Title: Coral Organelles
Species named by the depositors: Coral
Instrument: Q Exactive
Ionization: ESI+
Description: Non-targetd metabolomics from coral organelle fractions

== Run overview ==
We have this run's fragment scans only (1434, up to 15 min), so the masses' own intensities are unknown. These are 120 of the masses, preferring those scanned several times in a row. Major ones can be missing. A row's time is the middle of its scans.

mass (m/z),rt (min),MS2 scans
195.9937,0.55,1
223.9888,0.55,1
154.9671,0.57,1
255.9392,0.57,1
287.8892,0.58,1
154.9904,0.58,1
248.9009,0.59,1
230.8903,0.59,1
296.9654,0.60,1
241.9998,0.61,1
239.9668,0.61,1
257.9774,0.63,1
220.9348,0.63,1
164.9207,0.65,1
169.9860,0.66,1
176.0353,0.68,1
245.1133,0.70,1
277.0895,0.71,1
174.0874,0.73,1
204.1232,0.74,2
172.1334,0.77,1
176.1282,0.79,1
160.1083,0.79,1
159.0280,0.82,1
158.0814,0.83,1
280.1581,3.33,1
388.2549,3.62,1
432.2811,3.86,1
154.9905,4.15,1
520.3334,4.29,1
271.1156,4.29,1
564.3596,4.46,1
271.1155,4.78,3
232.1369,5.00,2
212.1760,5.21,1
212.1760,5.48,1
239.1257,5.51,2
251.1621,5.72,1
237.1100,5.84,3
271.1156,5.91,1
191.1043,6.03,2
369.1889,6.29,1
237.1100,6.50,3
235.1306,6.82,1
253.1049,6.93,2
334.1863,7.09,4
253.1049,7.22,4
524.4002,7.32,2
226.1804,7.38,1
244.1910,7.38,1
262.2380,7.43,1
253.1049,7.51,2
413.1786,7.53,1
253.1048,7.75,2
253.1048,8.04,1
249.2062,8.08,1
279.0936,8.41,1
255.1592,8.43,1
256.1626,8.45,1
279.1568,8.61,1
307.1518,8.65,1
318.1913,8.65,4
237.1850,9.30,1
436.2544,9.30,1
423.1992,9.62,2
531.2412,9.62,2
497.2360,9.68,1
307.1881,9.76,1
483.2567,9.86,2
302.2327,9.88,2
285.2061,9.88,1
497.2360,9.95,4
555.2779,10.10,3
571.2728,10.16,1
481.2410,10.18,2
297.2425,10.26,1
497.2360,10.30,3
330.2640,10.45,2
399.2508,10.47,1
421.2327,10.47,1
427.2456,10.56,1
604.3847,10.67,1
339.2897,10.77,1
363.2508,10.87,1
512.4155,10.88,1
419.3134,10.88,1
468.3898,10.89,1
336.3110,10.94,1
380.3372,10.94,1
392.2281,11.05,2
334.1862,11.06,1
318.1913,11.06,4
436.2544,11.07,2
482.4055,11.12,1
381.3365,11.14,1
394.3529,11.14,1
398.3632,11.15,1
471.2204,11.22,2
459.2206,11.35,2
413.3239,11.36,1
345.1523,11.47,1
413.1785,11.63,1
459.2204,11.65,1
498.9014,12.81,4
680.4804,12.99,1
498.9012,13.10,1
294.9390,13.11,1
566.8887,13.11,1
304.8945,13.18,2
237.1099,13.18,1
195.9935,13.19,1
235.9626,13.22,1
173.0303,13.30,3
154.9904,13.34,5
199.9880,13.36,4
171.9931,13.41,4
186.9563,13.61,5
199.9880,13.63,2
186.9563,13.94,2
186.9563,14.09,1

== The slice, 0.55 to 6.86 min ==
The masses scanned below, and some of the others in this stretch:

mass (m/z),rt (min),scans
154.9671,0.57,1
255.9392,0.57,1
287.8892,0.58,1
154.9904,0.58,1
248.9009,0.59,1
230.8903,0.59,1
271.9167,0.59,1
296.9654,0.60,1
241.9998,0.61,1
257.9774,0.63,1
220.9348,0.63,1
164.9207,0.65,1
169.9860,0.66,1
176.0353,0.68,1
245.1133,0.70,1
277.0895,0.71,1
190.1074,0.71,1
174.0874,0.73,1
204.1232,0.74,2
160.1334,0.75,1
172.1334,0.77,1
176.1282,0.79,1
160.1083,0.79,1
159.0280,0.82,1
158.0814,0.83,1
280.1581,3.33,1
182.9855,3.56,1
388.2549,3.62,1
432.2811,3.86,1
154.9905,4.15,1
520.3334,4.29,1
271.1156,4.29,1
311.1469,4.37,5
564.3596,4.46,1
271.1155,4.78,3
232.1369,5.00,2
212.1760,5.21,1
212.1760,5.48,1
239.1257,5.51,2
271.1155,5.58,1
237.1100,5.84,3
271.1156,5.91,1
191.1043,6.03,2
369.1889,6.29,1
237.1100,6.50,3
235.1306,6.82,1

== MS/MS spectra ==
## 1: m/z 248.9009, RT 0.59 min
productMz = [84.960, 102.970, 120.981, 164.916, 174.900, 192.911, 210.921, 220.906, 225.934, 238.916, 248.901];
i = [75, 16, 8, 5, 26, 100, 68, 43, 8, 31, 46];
Reads as inorganic or metal-containing ion. Estimated probability 0.80.

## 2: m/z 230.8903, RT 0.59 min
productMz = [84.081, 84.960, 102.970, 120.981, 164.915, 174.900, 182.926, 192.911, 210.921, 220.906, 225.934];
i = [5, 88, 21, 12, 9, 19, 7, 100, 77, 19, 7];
Reads as inorganic or metal-containing ion. Estimated probability 0.80.

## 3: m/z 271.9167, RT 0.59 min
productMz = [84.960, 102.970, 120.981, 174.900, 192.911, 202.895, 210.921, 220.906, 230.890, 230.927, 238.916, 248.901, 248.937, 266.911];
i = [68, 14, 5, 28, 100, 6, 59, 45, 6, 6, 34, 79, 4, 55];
Reads as inorganic or metal-containing ion. Estimated probability 0.80.

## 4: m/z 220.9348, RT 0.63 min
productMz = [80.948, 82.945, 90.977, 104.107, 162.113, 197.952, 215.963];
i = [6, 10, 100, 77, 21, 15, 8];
No confident match or formula.

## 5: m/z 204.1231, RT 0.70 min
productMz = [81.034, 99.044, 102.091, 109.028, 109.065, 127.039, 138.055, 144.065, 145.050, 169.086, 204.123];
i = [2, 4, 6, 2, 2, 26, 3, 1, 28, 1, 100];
Composition C9H18NO4+; not identified further. Estimated probability 1.00.
Peaks: m/z 81.034 C5H5O+; m/z 99.044 C5H7O2+; m/z 102.091 C5H12NO+; m/z 109.028 C6H5O2+; m/z 109.065 C7H9O+; m/z 127.039 C6H7O3+; m/z 138.055 C7H8NO2+; m/z 144.065 C6H10NO3+ (C3H8O lost); m/z 145.050 C6H9O4+ (C3H9N lost); m/z 169.086 C9H13O3+ (H2O + NH3 lost); m/z 204.123 C9H18NO4+ (precursor)

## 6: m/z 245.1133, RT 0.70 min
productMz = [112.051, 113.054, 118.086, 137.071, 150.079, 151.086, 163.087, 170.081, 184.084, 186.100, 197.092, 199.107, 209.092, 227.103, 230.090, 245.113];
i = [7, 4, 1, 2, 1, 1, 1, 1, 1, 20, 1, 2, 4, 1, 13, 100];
[M+H]+ of C10H16N2O5, probably Palythine, COC1=C(NCC(=O)O)CC(O)(CO)CC1=N. Estimated probability 0.77.
Possible structures for C10H16N2O5 [M+H]+ (probability): 0.77 Palythine, COC1=C(NCC(=O)O)CC(O)(CO)CC1=N; 0.23 not listed
Peaks: m/z 118.086 C5H12NO2+; m/z 151.086 C8H11N2O+ (C2H6O4 lost); m/z 163.087 C9H11N2O+; m/z 170.081 C8H12NO3+ from *C1=C(OC)C(=N)CC(O)(CO)C1; m/z 197.092 C9H13N2O3+ (CH4O2 lost); m/z 199.107 C9H15N2O3+ (CH2O2 lost); m/z 209.092 C10H13N2O3+ (2 H2O lost); m/z 227.103 C10H15N2O4+ (H2O lost); m/z 230.090 C9H14N2O5+•; m/z 245.113 C10H17N2O5+ (precursor)

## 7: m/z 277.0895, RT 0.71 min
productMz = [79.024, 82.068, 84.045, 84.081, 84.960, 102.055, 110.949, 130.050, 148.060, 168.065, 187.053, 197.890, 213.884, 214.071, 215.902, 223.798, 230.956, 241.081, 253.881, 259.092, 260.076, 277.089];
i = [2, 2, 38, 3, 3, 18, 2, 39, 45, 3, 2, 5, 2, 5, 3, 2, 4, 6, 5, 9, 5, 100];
By mass alone: 168.065 C8H10NO3+, 130.050 C5H8NO3+, 102.055 C4H8NO2+, 84.081 C5H10N+, 84.045 C4H6NO+.

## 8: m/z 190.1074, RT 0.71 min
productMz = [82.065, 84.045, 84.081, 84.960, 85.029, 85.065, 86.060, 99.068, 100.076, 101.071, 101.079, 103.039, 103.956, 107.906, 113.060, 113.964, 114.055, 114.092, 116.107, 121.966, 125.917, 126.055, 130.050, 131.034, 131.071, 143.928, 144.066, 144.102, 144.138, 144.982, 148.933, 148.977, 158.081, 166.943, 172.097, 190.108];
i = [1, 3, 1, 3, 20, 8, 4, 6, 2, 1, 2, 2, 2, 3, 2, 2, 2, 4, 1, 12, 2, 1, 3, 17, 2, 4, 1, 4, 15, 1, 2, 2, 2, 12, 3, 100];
Composition C8H16NO4+; not identified further. Estimated probability 0.98.
Peaks: m/z 82.065 C5H8N+; m/z 84.045 C4H6NO+; m/z 84.081 C5H10N+; m/z 85.029 C4H5O2+; m/z 85.065 C5H9O+; m/z 86.060 C4H8NO+; m/z 100.076 C5H10NO+ (C3H6O3 lost); m/z 103.039 C4H7O3+ (C4H9NO lost); m/z 113.060 C6H9O2+ (C2H7NO2 lost); m/z 114.055 C5H8NO2+ (C3H8O2 lost); m/z 114.092 C6H12NO+ (C2H4O3 lost); m/z 116.107 C6H14NO+ (C2H2O3 lost); m/z 126.055 C6H8NO2+; m/z 130.050 C5H8NO3+ (C3H8O lost); m/z 131.034 C5H7O4+ (C3H9N lost); m/z 131.071 C6H11O3+ (C2H5NO lost); m/z 144.066 C6H10NO3+ (C2H6O lost); m/z 144.102 C7H14NO2+ (CH2O2 lost); m/z 158.081 C7H12NO3+ (CH4O lost); m/z 172.097 C8H14NO3+ (H2O lost); m/z 190.108 C8H16NO4+ (precursor)

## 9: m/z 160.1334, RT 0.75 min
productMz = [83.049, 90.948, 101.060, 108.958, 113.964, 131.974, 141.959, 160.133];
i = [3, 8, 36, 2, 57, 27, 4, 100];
Ion formula probably C8H18NO2+.

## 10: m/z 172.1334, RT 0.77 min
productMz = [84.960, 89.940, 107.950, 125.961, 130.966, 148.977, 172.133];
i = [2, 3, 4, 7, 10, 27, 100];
Composition C9H18NO2+; not identified further.

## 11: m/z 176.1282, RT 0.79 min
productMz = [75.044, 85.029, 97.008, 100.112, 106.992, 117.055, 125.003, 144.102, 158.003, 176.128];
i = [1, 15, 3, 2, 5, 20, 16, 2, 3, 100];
Composition C8H18NO3+; not identified further. Estimated probability 1.00.
Possible structures for C8H18NO3 [M]+ (probability): 0.10 [(2R)-2-hydroxy-4-methoxy-4-oxobutyl]-trimethylazanium, COC(=O)CC(O)C[N+](C)(C)C; 0.03 (3-carboxy-2-methoxypropyl)-trimethylazanium, COC(CC(=O)O)C[N+](C)(C)C; 0.87 not listed
Peaks: m/z 75.044 C3H7O2+; m/z 85.029 C4H5O2+; m/z 100.112 C6H14N+ (C2H4O3 lost); m/z 117.055 C5H9O3+ (C3H9N lost); m/z 144.102 C7H14NO2+ (CH4O lost); m/z 176.128 C8H18NO3+ (precursor)

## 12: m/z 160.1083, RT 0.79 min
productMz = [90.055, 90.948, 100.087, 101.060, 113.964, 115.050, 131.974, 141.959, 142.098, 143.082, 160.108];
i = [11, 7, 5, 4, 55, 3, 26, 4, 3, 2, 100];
Reads as inorganic or metal-containing ion. Estimated probability 0.80.

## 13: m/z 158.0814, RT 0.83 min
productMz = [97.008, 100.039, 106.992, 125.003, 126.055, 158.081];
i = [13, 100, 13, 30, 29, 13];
Ion formula probably C7H12NO3+. This spectrum alone may not be enough to confirm it. Estimated probability 0.83.
Peaks: m/z 100.039 C4H6NO2+ (C3H6O lost); m/z 126.055 C6H8NO2+ (CH4O lost); m/z 158.081 C7H12NO3+ (precursor)

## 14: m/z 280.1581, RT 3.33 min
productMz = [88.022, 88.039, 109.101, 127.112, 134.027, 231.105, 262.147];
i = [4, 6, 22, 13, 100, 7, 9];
Likely formula C12H25NO4S ([M+H]+, ion C12H26NO4S+). Estimated probability 0.84.
Peaks: m/z 88.022 C3H6NS+; m/z 88.039 C3H6NO2+; m/z 109.101 C8H13+; m/z 127.112 C8H15O+; m/z 134.027 C4H8NO2S+; m/z 231.105 C11H19O3S+; m/z 262.147 C12H24NO3S+ (H2O lost)

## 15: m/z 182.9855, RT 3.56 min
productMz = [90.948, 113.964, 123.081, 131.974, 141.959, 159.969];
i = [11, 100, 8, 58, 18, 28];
Reads as inorganic or metal-containing ion. Estimated probability 0.80.

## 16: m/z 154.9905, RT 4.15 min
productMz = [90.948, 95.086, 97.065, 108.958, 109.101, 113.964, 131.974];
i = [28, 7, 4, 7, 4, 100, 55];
Reads as iron adduct ion (FeC4H7N2O+). Estimated probability 0.92.

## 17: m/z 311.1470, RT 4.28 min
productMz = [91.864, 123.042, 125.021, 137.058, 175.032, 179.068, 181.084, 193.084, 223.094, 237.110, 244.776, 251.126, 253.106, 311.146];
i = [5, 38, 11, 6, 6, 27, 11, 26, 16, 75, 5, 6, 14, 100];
Likely formula C14H24O6 ([M+Na]+, ion C14H24NaO6+). Estimated probability 0.96.
Peaks: m/z 125.021 C4H6NaO3+; m/z 223.094 C10H16NaO4+ (C4H8O2 lost); m/z 251.126 C12H20NaO4+ (C2H4O2 lost); m/z 253.106 C11H18NaO5+ (C3H6O lost); m/z 311.146 C14H24NaO6+ (precursor)

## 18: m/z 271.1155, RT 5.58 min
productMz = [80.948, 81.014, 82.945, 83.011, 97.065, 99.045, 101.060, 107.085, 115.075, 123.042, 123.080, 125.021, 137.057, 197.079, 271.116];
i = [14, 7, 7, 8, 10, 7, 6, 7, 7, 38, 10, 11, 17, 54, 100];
Ion formula probably C11H20NaO6+. Estimated probability 0.52.
Peaks: m/z 83.011 C2H4NaO2+; m/z 97.065 C6H9O+; m/z 99.045 C5H7O2+; m/z 101.060 C5H9O2+; m/z 107.085 C8H11+; m/z 115.075 C6H11O2+; m/z 125.021 C4H6NaO3+; m/z 197.079 C8H14NaO4+ (C3H6O2 lost); m/z 271.116 C11H20NaO6+ (precursor)

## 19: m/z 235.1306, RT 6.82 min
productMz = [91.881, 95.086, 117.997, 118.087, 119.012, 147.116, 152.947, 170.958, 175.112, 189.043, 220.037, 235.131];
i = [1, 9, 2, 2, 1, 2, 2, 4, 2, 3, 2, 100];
Ion formula probably C12H20NaO3+. Possibly formed in the source.

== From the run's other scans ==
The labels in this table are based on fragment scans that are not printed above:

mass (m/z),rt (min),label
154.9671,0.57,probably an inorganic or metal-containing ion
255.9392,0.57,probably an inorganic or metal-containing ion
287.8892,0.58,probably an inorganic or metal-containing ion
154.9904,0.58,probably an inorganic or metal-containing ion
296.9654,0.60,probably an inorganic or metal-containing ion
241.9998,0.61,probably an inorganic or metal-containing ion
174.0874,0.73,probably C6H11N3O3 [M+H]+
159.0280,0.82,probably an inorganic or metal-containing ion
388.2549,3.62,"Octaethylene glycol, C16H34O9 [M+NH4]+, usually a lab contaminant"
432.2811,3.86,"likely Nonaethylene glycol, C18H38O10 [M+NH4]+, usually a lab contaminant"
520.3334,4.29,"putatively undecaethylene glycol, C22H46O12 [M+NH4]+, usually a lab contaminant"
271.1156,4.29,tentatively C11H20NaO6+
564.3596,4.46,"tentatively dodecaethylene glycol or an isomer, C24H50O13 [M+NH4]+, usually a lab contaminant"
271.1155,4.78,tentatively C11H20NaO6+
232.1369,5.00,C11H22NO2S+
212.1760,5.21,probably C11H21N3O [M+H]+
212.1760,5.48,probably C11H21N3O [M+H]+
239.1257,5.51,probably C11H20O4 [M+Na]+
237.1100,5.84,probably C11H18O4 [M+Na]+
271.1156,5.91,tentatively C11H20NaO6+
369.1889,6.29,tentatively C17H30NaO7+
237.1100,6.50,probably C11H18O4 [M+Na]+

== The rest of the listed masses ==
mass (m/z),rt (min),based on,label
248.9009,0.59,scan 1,probably an inorganic or metal-containing ion
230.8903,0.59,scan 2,probably an inorganic or metal-containing ion
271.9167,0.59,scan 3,probably an inorganic or metal-containing ion
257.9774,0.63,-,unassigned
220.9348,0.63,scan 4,unassigned
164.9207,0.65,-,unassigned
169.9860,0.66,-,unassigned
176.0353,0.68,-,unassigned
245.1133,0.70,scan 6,"likely Palythine, C10H16N2O5 [M+H]+"
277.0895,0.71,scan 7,unassigned
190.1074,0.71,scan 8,C8H16NO4+
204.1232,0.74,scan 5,C9H18NO4+
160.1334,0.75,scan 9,tentatively C8H18NO2+
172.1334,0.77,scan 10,probably C9H18NO2+
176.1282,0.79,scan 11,C8H18NO3+
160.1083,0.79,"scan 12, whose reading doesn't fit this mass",unassigned
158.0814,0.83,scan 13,tentatively C7H12NO3+
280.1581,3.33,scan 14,probably C12H25NO4S [M+H]+
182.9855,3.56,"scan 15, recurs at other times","probably an inorganic or metal-containing ion (perhaps background, or a peak's tail)"
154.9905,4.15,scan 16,probably an iron adduct ion
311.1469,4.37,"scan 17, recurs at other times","probably C14H24O6 [M+Na]+ (perhaps background, or a peak's tail)"
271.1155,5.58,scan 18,tentatively C11H20NaO6+
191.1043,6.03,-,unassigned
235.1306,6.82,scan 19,tentatively C12H20NaO3+